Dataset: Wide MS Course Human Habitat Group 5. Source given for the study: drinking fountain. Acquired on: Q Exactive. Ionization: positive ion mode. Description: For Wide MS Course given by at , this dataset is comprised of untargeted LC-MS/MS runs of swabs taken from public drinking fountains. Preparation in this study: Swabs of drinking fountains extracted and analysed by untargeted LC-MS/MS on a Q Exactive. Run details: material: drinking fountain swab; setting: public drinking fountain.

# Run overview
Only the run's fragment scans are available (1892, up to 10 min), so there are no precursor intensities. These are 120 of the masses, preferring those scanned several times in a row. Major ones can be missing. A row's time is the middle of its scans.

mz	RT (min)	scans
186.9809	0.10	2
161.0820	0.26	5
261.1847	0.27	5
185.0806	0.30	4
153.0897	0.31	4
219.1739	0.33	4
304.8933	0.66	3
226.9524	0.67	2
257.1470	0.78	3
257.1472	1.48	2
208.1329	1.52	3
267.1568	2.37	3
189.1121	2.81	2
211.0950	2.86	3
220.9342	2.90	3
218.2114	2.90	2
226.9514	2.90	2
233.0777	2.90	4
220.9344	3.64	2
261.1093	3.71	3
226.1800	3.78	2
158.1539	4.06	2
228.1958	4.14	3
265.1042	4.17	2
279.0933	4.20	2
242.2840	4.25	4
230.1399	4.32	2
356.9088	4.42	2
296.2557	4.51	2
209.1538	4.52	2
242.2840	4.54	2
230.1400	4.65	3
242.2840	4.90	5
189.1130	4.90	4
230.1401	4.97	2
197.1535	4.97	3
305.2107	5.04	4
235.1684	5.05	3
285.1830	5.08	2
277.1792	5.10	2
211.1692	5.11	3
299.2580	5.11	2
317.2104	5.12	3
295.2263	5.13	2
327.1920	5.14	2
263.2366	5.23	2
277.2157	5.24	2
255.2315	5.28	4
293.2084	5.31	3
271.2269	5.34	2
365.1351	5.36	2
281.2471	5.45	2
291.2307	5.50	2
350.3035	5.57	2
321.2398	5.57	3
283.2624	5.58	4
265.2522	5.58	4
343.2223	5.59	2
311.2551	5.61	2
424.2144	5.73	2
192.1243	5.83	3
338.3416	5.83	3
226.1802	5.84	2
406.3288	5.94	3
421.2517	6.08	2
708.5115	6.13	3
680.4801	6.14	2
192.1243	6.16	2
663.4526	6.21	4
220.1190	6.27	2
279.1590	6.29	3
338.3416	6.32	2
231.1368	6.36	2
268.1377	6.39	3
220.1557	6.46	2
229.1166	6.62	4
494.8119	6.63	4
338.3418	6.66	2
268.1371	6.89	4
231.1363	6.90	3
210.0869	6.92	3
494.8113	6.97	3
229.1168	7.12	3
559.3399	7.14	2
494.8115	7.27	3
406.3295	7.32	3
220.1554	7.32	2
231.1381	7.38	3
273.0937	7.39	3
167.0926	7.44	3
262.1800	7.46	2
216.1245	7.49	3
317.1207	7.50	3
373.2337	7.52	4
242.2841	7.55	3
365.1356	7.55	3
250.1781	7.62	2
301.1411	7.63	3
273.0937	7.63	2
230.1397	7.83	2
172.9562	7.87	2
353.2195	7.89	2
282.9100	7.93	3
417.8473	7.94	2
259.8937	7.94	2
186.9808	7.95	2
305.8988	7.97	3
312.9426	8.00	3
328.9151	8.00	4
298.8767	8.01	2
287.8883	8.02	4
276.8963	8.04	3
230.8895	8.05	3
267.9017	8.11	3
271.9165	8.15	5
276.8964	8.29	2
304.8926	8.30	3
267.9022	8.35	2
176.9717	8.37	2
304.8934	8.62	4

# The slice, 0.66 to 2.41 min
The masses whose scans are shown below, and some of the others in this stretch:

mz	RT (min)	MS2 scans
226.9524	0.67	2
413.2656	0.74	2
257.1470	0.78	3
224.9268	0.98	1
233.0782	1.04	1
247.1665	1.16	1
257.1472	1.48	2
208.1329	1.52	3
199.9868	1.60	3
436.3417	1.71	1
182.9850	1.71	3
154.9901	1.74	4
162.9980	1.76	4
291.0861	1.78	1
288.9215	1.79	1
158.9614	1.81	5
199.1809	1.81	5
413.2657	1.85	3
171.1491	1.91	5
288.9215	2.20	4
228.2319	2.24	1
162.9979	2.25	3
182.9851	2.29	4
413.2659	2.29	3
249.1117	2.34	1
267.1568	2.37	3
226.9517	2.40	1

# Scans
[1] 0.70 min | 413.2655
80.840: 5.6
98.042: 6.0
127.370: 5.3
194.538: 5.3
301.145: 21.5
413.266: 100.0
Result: The ion is C24H38NaO4+. A better scan would help confirm this.

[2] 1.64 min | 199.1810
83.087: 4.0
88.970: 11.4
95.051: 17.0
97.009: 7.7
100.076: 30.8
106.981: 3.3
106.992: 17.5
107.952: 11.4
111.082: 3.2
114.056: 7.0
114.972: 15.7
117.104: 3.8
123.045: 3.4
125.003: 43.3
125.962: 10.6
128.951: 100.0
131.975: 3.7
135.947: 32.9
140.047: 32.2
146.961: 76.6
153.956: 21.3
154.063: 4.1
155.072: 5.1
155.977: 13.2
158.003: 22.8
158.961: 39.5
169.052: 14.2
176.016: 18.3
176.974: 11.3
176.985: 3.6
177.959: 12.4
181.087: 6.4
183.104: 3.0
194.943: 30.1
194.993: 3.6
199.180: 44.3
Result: Ion formula probably C11H23N2O+. The call may need more than this one scan. Much of the strong signal is not assigned to this ion.

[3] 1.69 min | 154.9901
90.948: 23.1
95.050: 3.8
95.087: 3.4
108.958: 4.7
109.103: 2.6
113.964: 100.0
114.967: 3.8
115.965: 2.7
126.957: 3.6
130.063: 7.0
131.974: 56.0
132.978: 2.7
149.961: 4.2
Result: Reads as inorganic or metal-containing ion.

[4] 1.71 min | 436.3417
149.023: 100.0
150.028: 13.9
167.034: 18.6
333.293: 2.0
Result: Likely formula C26H42O4 ([M+NH4]+, ion C26H46NO4+). Class: Benzene and substituted derivatives.
Possible structures for C26H42O4 [M+NH4]+ (probability): 0.10 Dinonyl phthalate, CCCCCCCCCOC(=O)c1ccccc1C(=O)OCCCCCCCCC | 0.03 dinonan-2-yl benzene-1,3-dicarboxylate, CCCCCCCC(C)OC(=O)c1cccc(C(=O)OC(C)CCCCCCC)c1 | 0.03 Di(2,6-dimethyl-4-heptyl) phthalate, CC(C)CC(CC(C)C)OC(=O)c1ccccc1C(=O)OC(CC(C)C)CC(C)C | 0.84 other
Peaks: m/z 167.034 C8H7O4+ | m/z 149.023 C8H5O3+

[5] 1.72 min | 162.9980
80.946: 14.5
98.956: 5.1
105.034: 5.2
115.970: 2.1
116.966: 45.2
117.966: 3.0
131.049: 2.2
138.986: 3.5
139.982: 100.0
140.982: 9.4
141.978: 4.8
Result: Reads as inorganic or metal-containing ion.

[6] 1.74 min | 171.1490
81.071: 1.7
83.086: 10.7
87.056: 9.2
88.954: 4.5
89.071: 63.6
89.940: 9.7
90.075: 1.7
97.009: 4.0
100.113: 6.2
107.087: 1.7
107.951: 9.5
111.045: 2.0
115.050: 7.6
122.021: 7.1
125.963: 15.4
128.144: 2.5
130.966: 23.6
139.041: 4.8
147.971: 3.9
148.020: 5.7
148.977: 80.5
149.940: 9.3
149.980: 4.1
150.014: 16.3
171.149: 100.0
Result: Ion formula probably C9H19N2O+. The call may need more than this one scan.

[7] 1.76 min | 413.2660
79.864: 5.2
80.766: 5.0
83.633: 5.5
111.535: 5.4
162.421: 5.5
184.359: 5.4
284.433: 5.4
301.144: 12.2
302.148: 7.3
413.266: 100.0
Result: The ion is C24H38NaO4+. A better scan would help confirm this.

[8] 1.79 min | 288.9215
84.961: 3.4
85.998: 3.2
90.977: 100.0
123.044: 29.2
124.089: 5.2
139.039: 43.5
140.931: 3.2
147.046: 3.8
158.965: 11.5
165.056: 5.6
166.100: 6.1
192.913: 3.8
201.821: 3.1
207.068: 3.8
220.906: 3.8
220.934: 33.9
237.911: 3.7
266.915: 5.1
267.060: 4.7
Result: Reads as inorganic or metal-containing ion. A better scan would help confirm this.

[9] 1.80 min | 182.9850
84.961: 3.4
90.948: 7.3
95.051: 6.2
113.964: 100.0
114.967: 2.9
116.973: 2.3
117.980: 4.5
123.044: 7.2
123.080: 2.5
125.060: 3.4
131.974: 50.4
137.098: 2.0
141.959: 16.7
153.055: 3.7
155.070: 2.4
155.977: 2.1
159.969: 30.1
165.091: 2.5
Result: Reads as inorganic or metal-containing ion.

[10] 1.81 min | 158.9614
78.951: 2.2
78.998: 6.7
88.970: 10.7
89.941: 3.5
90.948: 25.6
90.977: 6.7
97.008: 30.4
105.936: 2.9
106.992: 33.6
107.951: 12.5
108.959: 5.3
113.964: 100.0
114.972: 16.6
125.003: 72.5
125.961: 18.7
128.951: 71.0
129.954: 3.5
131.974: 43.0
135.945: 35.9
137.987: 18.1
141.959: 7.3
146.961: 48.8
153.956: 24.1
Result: Reads as salt cluster ion.

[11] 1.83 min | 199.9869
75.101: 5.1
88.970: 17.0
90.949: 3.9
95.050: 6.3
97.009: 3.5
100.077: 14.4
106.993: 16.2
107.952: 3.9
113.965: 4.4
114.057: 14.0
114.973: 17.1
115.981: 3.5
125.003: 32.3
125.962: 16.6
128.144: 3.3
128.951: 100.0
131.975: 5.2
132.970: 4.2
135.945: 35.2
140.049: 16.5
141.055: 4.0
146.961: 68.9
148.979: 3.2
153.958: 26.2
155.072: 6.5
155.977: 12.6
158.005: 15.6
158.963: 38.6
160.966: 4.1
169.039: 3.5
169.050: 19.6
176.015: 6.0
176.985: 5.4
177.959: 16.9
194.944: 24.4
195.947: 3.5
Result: Reads as inorganic or metal-containing ion.

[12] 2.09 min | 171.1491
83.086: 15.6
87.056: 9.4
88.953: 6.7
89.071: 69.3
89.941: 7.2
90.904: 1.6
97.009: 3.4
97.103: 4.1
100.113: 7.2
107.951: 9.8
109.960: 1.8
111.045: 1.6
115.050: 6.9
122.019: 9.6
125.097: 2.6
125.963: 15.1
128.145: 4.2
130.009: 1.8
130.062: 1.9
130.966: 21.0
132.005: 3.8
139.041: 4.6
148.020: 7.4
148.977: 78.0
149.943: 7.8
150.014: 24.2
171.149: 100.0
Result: The ion is C9H19N2O+. A better scan would help confirm this.

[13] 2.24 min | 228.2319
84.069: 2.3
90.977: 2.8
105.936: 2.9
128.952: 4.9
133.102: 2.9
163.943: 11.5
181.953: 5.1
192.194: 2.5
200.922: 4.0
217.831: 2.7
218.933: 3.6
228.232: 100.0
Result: Reads as inorganic or metal-containing ion.

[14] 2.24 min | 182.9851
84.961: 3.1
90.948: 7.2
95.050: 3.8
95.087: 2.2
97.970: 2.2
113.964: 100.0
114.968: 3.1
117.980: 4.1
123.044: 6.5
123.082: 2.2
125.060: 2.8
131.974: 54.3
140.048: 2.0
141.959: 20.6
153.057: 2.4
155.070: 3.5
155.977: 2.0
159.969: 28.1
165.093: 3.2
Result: Reads as inorganic or metal-containing ion.

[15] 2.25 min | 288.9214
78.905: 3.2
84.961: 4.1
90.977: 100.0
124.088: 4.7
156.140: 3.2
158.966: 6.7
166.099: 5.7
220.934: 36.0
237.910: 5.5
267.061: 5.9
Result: Reads as inorganic or metal-containing ion.

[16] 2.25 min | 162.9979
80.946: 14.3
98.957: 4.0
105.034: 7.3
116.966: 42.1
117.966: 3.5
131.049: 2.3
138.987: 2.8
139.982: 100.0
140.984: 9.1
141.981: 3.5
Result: Reads as inorganic or metal-containing ion.

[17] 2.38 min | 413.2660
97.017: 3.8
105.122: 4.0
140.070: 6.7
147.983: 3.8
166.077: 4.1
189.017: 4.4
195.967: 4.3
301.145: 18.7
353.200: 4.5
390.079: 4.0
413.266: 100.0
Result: Ion formula probably C24H38NaO4+.

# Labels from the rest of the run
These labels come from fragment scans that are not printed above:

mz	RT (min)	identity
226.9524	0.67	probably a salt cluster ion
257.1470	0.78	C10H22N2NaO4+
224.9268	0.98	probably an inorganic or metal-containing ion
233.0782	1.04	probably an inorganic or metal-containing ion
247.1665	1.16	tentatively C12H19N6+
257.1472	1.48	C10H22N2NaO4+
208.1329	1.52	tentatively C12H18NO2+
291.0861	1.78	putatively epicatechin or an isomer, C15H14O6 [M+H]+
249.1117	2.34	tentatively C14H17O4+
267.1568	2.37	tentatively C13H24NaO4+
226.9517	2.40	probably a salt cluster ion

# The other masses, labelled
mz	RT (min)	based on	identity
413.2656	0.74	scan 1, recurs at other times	probably C24H38NaO4+ (perhaps background, or a peak's tail)
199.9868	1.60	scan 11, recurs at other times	probably an inorganic or metal-containing ion (perhaps background, or a peak's tail)
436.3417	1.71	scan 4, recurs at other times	probably C26H42O4 [M+NH4]+ (perhaps background, or a peak's tail)
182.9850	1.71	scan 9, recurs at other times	probably an inorganic or metal-containing ion (perhaps background, or a peak's tail)
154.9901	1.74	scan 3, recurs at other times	probably an inorganic or metal-containing ion (perhaps background, or a peak's tail)
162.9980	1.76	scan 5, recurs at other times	probably an inorganic or metal-containing ion (perhaps background, or a peak's tail)
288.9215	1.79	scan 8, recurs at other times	probably an inorganic or metal-containing ion (perhaps background, or a peak's tail)
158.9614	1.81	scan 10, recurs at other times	probably a salt cluster ion (perhaps background, or a peak's tail)
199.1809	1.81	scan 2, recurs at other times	tentatively C11H23N2O+ (the spectrum may be mixed) (perhaps background, or a peak's tail)
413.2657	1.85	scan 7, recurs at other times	probably C24H38NaO4+ (perhaps background, or a peak's tail)
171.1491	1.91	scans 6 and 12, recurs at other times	tentatively C9H19N2O+ (perhaps background, or a peak's tail)
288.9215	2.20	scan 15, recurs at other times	probably an inorganic or metal-containing ion (perhaps background, or a peak's tail)
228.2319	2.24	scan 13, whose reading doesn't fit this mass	unassigned
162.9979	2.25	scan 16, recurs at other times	probably an inorganic or metal-containing ion (perhaps background, or a peak's tail)
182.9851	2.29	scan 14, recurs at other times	probably an inorganic or metal-containing ion (perhaps background, or a peak's tail)
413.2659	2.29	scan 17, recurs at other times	tentatively C24H38NaO4+ (perhaps background, or a peak's tail)